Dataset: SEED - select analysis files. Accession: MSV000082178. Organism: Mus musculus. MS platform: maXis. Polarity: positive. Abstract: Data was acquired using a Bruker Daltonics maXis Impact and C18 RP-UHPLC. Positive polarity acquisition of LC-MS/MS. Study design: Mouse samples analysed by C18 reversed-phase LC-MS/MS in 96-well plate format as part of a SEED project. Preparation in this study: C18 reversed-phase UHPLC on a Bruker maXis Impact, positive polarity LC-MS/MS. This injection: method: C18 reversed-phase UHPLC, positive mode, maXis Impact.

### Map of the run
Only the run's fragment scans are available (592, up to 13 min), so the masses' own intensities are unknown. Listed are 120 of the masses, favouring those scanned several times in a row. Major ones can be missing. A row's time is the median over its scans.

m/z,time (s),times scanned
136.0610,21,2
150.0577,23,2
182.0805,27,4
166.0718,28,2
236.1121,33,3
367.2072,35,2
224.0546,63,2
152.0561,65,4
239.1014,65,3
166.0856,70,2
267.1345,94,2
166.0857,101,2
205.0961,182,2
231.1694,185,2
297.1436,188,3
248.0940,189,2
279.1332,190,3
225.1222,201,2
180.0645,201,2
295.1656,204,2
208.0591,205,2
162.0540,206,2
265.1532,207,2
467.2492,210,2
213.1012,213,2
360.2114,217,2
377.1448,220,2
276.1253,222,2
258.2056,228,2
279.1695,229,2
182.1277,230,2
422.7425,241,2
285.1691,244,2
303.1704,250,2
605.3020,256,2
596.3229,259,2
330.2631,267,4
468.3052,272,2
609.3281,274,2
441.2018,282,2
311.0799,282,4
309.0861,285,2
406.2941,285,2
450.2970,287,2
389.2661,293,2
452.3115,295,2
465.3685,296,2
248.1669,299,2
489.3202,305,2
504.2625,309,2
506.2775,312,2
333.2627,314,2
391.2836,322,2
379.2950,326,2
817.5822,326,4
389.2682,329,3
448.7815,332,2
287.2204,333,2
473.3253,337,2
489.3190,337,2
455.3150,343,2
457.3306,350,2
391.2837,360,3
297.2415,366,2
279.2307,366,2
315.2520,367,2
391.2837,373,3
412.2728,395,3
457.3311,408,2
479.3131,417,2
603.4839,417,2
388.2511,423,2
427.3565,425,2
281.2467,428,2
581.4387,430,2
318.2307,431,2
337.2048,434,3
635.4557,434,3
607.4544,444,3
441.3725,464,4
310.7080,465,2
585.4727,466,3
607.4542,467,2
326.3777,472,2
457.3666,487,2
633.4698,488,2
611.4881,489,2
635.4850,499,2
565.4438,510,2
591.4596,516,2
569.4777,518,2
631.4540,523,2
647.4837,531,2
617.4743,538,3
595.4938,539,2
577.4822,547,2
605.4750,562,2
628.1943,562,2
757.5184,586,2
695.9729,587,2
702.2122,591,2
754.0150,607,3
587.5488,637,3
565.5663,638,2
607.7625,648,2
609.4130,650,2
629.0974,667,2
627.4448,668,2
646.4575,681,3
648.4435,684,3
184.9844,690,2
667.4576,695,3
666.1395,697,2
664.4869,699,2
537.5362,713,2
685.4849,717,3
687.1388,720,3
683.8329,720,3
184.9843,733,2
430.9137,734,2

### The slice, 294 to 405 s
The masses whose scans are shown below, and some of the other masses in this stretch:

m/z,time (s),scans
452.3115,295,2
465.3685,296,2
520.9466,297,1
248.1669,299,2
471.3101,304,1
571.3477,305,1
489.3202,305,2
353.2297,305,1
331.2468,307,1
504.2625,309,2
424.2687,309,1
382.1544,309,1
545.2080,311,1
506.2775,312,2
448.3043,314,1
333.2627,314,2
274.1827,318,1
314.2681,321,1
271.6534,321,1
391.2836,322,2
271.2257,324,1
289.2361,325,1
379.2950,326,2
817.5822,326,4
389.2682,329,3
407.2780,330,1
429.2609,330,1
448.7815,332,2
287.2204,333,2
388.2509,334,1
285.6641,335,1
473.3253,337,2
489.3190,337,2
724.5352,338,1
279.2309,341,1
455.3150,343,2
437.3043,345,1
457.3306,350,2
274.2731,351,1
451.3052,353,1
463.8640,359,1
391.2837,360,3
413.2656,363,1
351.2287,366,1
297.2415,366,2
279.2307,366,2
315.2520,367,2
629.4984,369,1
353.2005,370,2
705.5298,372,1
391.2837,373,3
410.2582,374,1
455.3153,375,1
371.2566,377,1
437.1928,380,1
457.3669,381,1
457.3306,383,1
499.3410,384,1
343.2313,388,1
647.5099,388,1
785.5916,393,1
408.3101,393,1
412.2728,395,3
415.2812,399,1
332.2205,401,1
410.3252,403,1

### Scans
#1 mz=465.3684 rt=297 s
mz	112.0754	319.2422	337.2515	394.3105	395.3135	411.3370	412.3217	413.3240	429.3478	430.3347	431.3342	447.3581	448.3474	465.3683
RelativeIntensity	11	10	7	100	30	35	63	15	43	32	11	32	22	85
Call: 1,3-diaminopropane-CA, CC(CCC(=O)NCCCN)C1CCC2C3C(O)CC4CC(O)CCC4(C)C3CC(O)C12C or a close isomer (C27H48N2O4, [M+H]+). Class: Steroids and steroid derivatives.
Ranked candidates for C27H48N2O4 [M+H]+: 0.36 1,3-diaminopropane-CA, CC(CCC(=O)NCCCN)C1CCC2C3C(O)CC4CC(O)CCC4(C)C3CC(O)C12C | 0.03 CC(CCC(=O)NCCCN)C1CCC2C3C(O)C(O)C4CC(O)CCC4(C)C3CCC12C (in silico) | 0.61 not listed
Peak formulas, by exact mass: 465.3683 = C27H49N2O4+ precursor | 447.3581 = C27H47N2O3+ (H2O lost) | 429.3478 = C27H45N2O2+ (2 H2O lost) | 411.3370 = C27H43N2O+ (3 H2O lost) | 394.3105 = C27H40NO+ | 337.2515 = C24H33O+ | 319.2422 = C24H31+ | 112.0754 = C6H10NO+

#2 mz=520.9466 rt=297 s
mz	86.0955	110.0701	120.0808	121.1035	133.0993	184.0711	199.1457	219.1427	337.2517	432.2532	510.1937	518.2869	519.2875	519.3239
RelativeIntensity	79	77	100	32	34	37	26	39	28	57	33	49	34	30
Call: Fragments with one fitting formula: 120.0808 C8H10N+, 110.0701 C5H8N3+, 86.0955 C5H12N+. Often a marker: 120.0808 (phenylalanine immonium), 110.0701 (histidine immonium); isomers are possible.

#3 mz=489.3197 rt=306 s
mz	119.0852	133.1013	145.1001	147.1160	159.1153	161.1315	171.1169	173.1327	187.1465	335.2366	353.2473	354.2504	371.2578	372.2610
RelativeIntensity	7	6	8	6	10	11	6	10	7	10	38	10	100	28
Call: The ion is C29H45O6+. This ion alone may not settle the call.
Peak formulas, by exact mass: 371.2578 = C24H35O3+ | 353.2473 = C24H33O2+ | 187.1465 = C14H19+ | 171.1169 = C13H15+ | 161.1315 = C12H17+ | 159.1153 = C12H15+ | 147.1160 = C11H15+ | 145.1001 = C11H13+ | 133.1013 = C10H13+ | 119.0852 = C9H11+

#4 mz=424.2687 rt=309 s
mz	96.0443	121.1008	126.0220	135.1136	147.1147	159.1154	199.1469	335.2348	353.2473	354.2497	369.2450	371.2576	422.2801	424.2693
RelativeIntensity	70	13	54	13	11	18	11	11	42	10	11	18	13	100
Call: Best ion formula, uncertain: C23H38NO6+.

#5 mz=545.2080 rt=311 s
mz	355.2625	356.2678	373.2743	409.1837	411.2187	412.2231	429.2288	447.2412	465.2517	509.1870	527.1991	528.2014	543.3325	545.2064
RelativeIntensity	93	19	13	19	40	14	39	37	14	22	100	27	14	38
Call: Formula candidates: C23H37N4O7S2+, score 0.12. Precursor loses 2 H2O to 509.1870, SO3 to 465.2517.

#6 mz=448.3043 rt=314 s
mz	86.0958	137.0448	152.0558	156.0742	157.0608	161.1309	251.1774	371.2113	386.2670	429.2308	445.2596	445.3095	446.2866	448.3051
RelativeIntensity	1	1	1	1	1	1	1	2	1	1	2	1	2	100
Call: Best ion formula, uncertain: C26H42NO5+.

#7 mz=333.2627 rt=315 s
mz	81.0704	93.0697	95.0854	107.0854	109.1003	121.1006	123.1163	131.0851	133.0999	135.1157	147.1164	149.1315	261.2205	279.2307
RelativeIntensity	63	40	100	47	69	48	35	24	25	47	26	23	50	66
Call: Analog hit: 8-hydroxy-8-(3-octyloxiran-2-yl)octanoic acid | CCCCCCCCC1OC1C(O)CCCCCCC(=O)O | [M+H]+ | delta +18.0106 | +H2O. That gives C18H37O5+. Likely change: water added: a hydrated form, or a less dehydrated ion of the same compound. Treat the relationship as a lead only.
Peak formulas, by exact mass: 279.2307 = C18H31O2+ (3 H2O lost) | 261.2205 = C18H29O+ | 149.1315 = C11H17+ | 147.1164 = C11H15+ | 135.1157 = C10H15+ | 131.0851 = C10H11+ | 123.1163 = C9H15+ | 121.1006 = C9H13+ | 109.1003 = C8H13+ | 107.0854 = C8H11+ | 95.0854 = C7H11+ | 93.0697 = C7H9+ | 81.0704 = C6H9+

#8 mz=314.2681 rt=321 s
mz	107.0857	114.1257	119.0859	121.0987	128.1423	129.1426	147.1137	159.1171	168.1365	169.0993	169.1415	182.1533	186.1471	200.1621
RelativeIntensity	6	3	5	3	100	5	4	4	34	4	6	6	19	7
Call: The ion is C18H36NO3+. A better scan would help confirm this.
Peak formulas, by exact mass: 186.1471 = C10H20NO2+ | 182.1533 = C11H20NO+ | 128.1423 = C8H18N+ | 119.0859 = C9H11+ | 107.0857 = C8H11+

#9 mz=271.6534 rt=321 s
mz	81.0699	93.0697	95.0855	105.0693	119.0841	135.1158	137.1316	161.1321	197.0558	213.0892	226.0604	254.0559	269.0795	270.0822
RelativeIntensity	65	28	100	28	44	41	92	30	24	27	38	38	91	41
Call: No annotation.

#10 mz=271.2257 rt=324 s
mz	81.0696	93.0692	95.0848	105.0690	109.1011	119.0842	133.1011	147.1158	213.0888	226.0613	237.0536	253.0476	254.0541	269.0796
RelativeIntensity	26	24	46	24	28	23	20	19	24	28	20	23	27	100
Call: The ion is C16H31O3+. This ion alone may not settle the call.
Peak formulas, by exact mass: 147.1158 = C11H15+ | 133.1011 = C10H13+ | 119.0842 = C9H11+ | 109.1011 = C8H13+ | 105.0690 = C8H9+ | 95.0848 = C7H11+ | 93.0692 = C7H9+ | 81.0696 = C6H9+

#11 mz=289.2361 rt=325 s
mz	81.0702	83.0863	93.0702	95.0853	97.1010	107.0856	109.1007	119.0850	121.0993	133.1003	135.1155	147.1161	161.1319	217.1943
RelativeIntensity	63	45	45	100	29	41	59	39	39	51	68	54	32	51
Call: Ion C16H33O4+, likely [M+H]+ of C16H32O4; structure open.
Ranked candidates for C16H32O4 [M+H]+: 0.06 9,16-dihydroxy-palmitic acid, O=C(O)CCCCCCCC(O)CCCCCCCO | 0.05 10,16-dihydroxyhexadecanoic acid, O=C(O)CCCCCCCCC(O)CCCCCCO | 0.04 8,16-dihydroxyhexadecanoic acid, O=C(O)CCCCCCC(O)CCCCCCCCO | 0.85 not listed
Peak formulas, by exact mass: 217.1943 = C16H25+ | 147.1161 = C11H15+ | 135.1155 = C10H15+ | 133.1003 = C10H13+ | 119.0850 = C9H11+ | 109.1007 = C8H13+ | 107.0856 = C8H11+ | 97.1010 = C7H13+ | 95.0853 = C7H11+ | 93.0702 = C7H9+ | 81.0702 = C6H9+

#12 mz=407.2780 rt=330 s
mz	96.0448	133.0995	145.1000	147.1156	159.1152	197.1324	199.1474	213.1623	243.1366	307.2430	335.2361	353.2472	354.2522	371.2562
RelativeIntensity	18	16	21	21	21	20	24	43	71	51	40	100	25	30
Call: Likely 3-alpha-7-beta-12-keto, CC(CCC(=O)O)C1CCC2C3C(O)CC4CC(O)CCC4(C)C3CC(=O)C12C (C24H38O5, [M+H]+). Class: Steroids and steroid derivatives.
Ranked candidates for C24H38O5 [M+H]+: 0.80 3-alpha-7-beta-12-keto, CC(CCC(=O)O)C1CCC2C3C(O)CC4CC(O)CCC4(C)C3CC(=O)C12C | 0.03 CC(CCC(=O)O)C1CC(=O)C2C3CCC4CC(O)CCC4(C)C3CC(O)C12C | 0.17 not listed
Peak formulas, by exact mass: 371.2562 = C24H35O3+ (2 H2O lost) | 353.2472 = C24H33O2+ (3 H2O lost) | 335.2361 = C24H31O+ | 213.1623 = C16H21+ | 199.1474 = C15H19+ | 197.1324 = C15H17+ | 159.1152 = C12H15+ | 147.1156 = C11H15+ | 145.1000 = C11H13+

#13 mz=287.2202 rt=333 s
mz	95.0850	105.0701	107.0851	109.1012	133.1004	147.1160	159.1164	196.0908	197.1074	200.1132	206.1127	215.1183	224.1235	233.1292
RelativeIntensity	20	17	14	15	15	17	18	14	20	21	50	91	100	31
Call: Fragments with one fitting formula: 109.1012 C8H13+, 95.0850 C7H11+.

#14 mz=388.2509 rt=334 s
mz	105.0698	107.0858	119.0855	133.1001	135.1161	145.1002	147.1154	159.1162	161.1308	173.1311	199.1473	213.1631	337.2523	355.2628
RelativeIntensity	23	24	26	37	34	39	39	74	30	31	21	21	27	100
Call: Fragments with one fitting formula: 173.1311 C13H17+, 159.1162 C12H15+, 147.1154 C11H15+, 145.1002 C11H13+, 135.1161 C10H15+, 133.1001 C10H13+, 119.0855 C9H11+, 107.0858 C8H11+, 105.0698 C8H9+.

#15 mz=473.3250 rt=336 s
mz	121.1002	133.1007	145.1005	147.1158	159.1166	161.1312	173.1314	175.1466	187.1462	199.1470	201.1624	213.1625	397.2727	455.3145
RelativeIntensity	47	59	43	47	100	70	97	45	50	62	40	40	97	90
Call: The ion is C29H45O5+.
Peak formulas, by exact mass: 455.3145 = C29H43O4+ (H2O lost) | 397.2727 = C26H37O3+ (C3H8O2 lost) | 213.1625 = C16H21+ | 201.1624 = C15H21+ | 199.1470 = C15H19+ | 187.1462 = C14H19+ | 175.1466 = C13H19+ | 173.1314 = C13H17+ | 161.1312 = C12H17+ | 159.1166 = C12H15+ | 147.1158 = C11H15+ | 145.1005 = C11H13+ | 133.1007 = C10H13+ | 121.1002 = C9H13+

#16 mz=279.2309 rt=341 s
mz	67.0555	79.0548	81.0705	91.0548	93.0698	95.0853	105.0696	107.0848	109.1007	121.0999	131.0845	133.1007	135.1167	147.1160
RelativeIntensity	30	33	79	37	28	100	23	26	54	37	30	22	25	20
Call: The ion is C18H31O2+. Class: Fatty Acyls.
Peak formulas, by exact mass: 147.1160 = C11H15+ | 135.1167 = C10H15+ | 133.1007 = C10H13+ | 131.0845 = C10H11+ | 121.0999 = C9H13+ | 109.1007 = C8H13+ | 107.0848 = C8H11+ | 105.0696 = C8H9+ | 95.0853 = C7H11+ | 93.0698 = C7H9+ | 91.0548 = C7H7+ | 81.0705 = C6H9+ | 79.0548 = C6H7+

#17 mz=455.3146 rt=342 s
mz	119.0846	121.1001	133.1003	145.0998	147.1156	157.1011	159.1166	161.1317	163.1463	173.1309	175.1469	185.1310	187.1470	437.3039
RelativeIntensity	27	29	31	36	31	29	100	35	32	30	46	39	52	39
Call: The ion is C29H43O4+.
Peak formulas, by exact mass: 437.3039 = C29H41O3+ (H2O lost) | 187.1470 = C14H19+ | 185.1310 = C14H17+ | 175.1469 = C13H19+ | 173.1309 = C13H17+ | 161.1317 = C12H17+ | 159.1166 = C12H15+ | 157.1011 = C12H13+ | 147.1156 = C11H15+ | 145.0998 = C11H13+ | 133.1003 = C10H13+ | 121.1001 = C9H13+ | 119.0846 = C9H11+

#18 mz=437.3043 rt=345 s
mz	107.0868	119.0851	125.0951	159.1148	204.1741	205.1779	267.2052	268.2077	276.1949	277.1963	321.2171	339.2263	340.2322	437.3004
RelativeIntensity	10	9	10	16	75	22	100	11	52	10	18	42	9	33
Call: The ion is C29H41O3+. This ion alone may not settle the call. Some main peaks are unassigned, so the spectrum may be mixed.

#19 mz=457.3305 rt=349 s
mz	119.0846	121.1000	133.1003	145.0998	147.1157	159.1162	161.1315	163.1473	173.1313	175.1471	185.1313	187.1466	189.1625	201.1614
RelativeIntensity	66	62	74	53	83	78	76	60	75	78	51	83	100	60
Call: The ion is C29H45O4+.
Peak formulas, by exact mass: 189.1625 = C14H21+ | 187.1466 = C14H19+ | 185.1313 = C14H17+ | 175.1471 = C13H19+ | 173.1313 = C13H17+ | 163.1473 = C12H19+ | 161.1315 = C12H17+ | 159.1162 = C12H15+ | 147.1157 = C11H15+ | 145.0998 = C11H13+ | 133.1003 = C10H13+ | 121.1000 = C9H13+ | 119.0846 = C9H11+

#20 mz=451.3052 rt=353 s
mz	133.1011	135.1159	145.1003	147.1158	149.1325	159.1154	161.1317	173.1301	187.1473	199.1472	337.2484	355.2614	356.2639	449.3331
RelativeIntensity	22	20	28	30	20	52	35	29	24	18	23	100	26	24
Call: Ion C26H43O6+, likely [M+H]+ of C26H42O6; structure open. Class: Steroids and steroid derivatives.
Peak formulas, by exact mass: 355.2614 = C24H35O2+ | 199.1472 = C15H19+ | 187.1473 = C14H19+ | 161.1317 = C12H17+ | 159.1154 = C12H15+ | 149.1325 = C11H17+ | 147.1158 = C11H15+ | 145.1003 = C11H13+ | 135.1159 = C10H15+ | 133.1011 = C10H13+

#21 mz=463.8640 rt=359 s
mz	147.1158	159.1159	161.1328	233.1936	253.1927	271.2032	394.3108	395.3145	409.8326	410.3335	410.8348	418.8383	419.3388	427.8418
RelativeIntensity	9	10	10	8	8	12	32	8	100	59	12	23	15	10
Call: Precursor loses 2 H2O to 427.8418, 3 H2O to 409.8326. Fragments with one fitting formula: 159.1159 C12H15+, 147.1158 C11H15+.

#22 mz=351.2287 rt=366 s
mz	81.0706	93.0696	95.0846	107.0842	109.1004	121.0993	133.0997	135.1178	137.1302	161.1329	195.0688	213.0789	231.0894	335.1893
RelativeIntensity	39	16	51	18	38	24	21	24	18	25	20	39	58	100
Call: Best ion formula, uncertain: C24H31O2+. Possibly formed in the source. Some main peaks are unassigned, so the spectrum may be mixed.

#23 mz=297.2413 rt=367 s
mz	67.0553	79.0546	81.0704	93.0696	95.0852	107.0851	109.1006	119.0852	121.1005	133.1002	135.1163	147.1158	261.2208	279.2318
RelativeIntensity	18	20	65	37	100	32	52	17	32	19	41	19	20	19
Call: The ion is C18H33O3+. Possibly formed in the source.
Peak formulas, by exact mass: 279.2318 = C18H31O2+ (H2O lost) | 261.2208 = C18H29O+ (2 H2O lost) | 147.1158 = C11H15+ | 135.1163 = C10H15+ | 133.1002 = C10H13+ | 121.1005 = C9H13+ | 119.0852 = C9H11+ | 109.1006 = C8H13+ | 107.0851 = C8H11+ | 95.0852 = C7H11+ | 93.0696 = C7H9+ | 81.0704 = C6H9+ | 79.0546 = C6H7+

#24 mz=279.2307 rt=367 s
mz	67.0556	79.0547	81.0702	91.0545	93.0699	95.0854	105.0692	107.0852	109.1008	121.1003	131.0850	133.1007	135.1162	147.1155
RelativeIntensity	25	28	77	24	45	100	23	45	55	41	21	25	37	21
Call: The ion is C18H31O2+. Class: Fatty Acyls.
Peak formulas, by exact mass: 147.1155 = C11H15+ | 135.1162 = C10H15+ | 133.1007 = C10H13+ | 131.0850 = C10H11+ | 121.1003 = C9H13+ | 109.1008 = C8H13+ | 107.0852 = C8H11+ | 105.0692 = C8H9+ | 95.0854 = C7H11+ | 93.0699 = C7H9+ | 91.0545 = C7H7+ | 81.0702 = C6H9+ | 79.0547 = C6H7+

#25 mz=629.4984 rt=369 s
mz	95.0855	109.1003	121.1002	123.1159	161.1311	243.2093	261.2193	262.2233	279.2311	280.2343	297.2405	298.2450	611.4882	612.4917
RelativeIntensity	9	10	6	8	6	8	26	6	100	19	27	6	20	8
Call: The ion is C36H69O8+.
Peak formulas, by exact mass: 611.4882 = C36H67O7+ (H2O lost) | 297.2405 = C18H33O3+ | 279.2311 = C18H31O2+ | 261.2193 = C18H29O+ | 243.2093 = C18H27+ | 161.1311 = C12H17+ | 123.1159 = C9H15+ | 121.1002 = C9H13+ | 109.1003 = C8H13+ | 95.0855 = C7H11+

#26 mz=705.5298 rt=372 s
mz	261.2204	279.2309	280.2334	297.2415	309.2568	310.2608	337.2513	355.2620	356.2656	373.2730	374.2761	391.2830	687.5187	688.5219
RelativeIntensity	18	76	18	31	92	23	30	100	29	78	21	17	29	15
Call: Precursor loses H2O to 687.5187.

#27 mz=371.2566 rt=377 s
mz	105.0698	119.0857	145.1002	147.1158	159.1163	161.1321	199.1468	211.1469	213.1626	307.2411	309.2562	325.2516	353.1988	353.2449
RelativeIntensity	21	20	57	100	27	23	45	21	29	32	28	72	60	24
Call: The ion is C24H35O3+. Class: Steroids and steroid derivatives.
Ranked candidates for C24H34O3 [M+H]+: 0.10 CC(CCC(=O)O)C1CCC2C3C=CC4C=CCCC4(C)C3CC(=O)C12C (in silico) | 0.04 3-Oxo-5beta-chola-8(14),11-dien-24-oic Acid, CC(CCC(=O)O)C1CCC2=C3CCC4CC(=O)CCC4(C)C3C=CC21C | 0.86 not listed
Peak formulas, by exact mass: 353.2449 = C24H33O2+ (H2O lost) | 325.2516 = C23H33O+ (CH2O2 lost) | 309.2562 = C23H33+ (CH2O3 lost) | 307.2411 = C23H31+ (CH2O2 + H2O lost) | 213.1626 = C16H21+ | 211.1469 = C16H19+ | 199.1468 = C15H19+ | 161.1321 = C12H17+ | 159.1163 = C12H15+ | 147.1158 = C11H15+ | 145.1002 = C11H13+ | 119.0857 = C9H11+ | 105.0698 = C8H9+

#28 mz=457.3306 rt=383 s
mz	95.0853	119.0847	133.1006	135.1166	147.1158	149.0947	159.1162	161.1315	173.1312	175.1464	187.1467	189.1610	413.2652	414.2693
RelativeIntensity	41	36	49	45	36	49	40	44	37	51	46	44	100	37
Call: The ion is C29H45O4+.
Peak formulas, by exact mass: 413.2652 = C26H37O4+ (C3H8 lost) | 187.1467 = C14H19+ | 175.1464 = C13H19+ | 173.1312 = C13H17+ | 161.1315 = C12H17+ | 159.1162 = C12H15+ | 149.0947 = C10H13O+ | 147.1158 = C11H15+ | 135.1166 = C10H15+ | 133.1006 = C10H13+ | 119.0847 = C9H11+ | 95.0853 = C7H11+

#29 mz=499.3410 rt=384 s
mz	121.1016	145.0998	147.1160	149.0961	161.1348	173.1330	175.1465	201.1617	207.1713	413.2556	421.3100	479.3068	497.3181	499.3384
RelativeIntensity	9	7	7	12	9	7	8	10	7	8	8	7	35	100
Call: Best ion formula, uncertain: C31H47O5+.

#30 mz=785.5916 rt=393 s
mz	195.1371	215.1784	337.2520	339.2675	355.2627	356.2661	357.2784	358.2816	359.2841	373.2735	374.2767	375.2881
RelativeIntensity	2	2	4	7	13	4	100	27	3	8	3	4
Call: The ion is C48H81O8+. Class: Steroids and steroid derivatives.
Peak formulas, by exact mass: 373.2735 = C24H37O3+ | 357.2784 = C24H37O2+ | 355.2627 = C24H35O2+ | 339.2675 = C24H35O+ | 337.2520 = C24H33O+

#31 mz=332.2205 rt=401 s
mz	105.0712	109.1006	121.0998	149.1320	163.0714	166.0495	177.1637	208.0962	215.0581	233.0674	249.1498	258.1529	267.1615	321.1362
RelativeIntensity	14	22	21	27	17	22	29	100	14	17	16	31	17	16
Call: The ion is C20H30NO3+.
Peak formulas, by exact mass: 267.1615 = C18H21NO+• | 249.1498 = C18H19N+• | 208.0962 = C11H14NO3+ | 177.1637 = C13H21+ | 166.0495 = C8H8NO3+ | 149.1320 = C11H17+ | 121.0998 = C9H13+ | 109.1006 = C8H13+

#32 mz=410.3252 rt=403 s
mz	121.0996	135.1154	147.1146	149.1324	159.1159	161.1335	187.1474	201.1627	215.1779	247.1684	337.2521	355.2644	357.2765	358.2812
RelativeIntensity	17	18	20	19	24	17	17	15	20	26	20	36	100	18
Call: [M+NH4]+ of C24H40O4; probably Deoxycholic acid, CC(CCC(=O)O)C1CCC2C3CCC4CC(O)CCC4(C)C3CC(O)C12C or a near isomer. Class: Steroids and steroid derivatives.
Ranked candidates for C24H40O4 [M+NH4]+: 0.14 Deoxycholic acid, CC(CCC(=O)O)C1CCC2C3CCC4CC(O)CCC4(C)C3CC(O)C12C | 0.11 Hyodeoxycholic acid, CC(CCC(=O)O)C1CCC2C3CC(O)C4CC(O)CCC4(C)C3CCC12C | 0.07 ChenoDeoxyCholic acid, CC(CCC(=O)O)C1CCC2C3C(O)CC4CC(O)CCC4(C)C3CCC12C | 0.06 CC1CCC2(C)C(C1)CC(O)C1C3CCC(C(C)CCC(=O)O)C3C(O)CC12 | 0.04 CC(CCC(=O)O)C1CCC2C3CCC4CC(O)CCC4(C)C3C(O)CC12C | 0.58 not listed
Peak formulas, by exact mass: 357.2765 = C24H37O2+ (2 H2O + NH3 lost) | 215.1779 = C16H23+ | 201.1627 = C15H21+ | 187.1474 = C14H19+ | 159.1159 = C12H15+ | 149.1324 = C11H17+ | 135.1154 = C10H15+

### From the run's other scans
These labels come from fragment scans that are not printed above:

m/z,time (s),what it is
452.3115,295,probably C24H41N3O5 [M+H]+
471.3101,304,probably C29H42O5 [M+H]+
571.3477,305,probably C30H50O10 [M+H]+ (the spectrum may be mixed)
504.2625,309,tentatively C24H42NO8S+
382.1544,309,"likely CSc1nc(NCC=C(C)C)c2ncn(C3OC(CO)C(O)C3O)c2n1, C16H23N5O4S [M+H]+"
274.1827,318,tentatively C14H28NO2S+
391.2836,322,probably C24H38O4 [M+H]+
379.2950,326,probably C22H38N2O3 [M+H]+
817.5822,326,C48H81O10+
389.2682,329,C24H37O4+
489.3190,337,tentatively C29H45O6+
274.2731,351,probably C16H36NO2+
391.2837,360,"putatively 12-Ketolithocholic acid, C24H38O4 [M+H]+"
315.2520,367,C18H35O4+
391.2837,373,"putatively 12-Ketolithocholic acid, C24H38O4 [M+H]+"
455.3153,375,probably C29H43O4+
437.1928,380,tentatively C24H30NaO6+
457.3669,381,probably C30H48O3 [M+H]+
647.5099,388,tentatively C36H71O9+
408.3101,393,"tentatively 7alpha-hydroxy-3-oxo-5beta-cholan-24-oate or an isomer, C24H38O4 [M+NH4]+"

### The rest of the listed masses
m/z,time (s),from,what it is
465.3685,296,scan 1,"1,3-diaminopropane-CA or an isomer, C27H48N2O4 [M+H]+"
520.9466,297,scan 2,unassigned
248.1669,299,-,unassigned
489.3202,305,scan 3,probably C29H45O6+
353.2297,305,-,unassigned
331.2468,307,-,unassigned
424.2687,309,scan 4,tentatively C23H38NO6+
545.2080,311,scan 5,unassigned
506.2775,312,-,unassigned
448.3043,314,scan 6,tentatively C26H42NO5+
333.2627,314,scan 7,C18H37O5+
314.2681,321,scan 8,probably C18H36NO3+
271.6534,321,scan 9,unassigned
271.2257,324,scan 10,probably C16H31O3+
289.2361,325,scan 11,probably C16H32O4 [M+H]+
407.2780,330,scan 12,"likely 3-alpha-7-beta-12-keto, C24H38O5 [M+H]+"
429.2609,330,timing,probably [M+Na]+ of the molecule that gives 407.2780 (likely 3-alpha-7-beta-12-keto)
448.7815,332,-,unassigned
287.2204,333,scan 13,unassigned
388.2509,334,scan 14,unassigned
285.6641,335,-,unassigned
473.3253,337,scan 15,C29H45O5+
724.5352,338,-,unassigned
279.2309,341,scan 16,C18H31O2+
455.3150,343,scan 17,C29H43O4+
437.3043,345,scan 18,probably C29H41O3+ (the spectrum may be mixed)
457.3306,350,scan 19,C29H45O4+
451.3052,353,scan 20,probably C26H42O6 [M+H]+
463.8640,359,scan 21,unassigned
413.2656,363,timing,probably [M+Na]+ of the molecule that gives 391.2837 (putatively 12-Ketolithocholic acid)
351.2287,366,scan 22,tentatively C24H31O2+ (the spectrum may be mixed)
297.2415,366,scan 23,C18H33O3+
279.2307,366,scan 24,C18H31O2+
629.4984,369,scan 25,C36H69O8+
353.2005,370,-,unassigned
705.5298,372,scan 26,unassigned
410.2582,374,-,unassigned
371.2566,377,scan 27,C24H35O3+
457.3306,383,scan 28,C29H45O4+
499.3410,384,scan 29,tentatively C31H47O5+
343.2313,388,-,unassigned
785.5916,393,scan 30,C48H81O8+
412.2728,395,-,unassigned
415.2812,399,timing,probably [M+Na]+ of the molecule that gives 410.3252 (likely Deoxycholic acid or an isomer)
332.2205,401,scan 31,C20H30NO3+
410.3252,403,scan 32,"likely Deoxycholic acid or an isomer, C24H40O4 [M+NH4]+"

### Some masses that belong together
- At 330 s, 2 masses probably come from one molecule, likely 3-alpha-7-beta-12-keto (C24H38O5): 407.2780 [M+H]+ and 429.2609 [M+Na]+.
- At 360 s, 2 masses probably come from one molecule, putatively 12-Ketolithocholic acid (C24H38O4): 391.2837 [M+H]+ and 413.2656 [M+Na]+.
- At 403 s, 2 masses probably come from one molecule, likely Deoxycholic acid or an isomer (C24H40O4): 410.3252 [M+NH4]+ and 415.2812 [M+Na]+.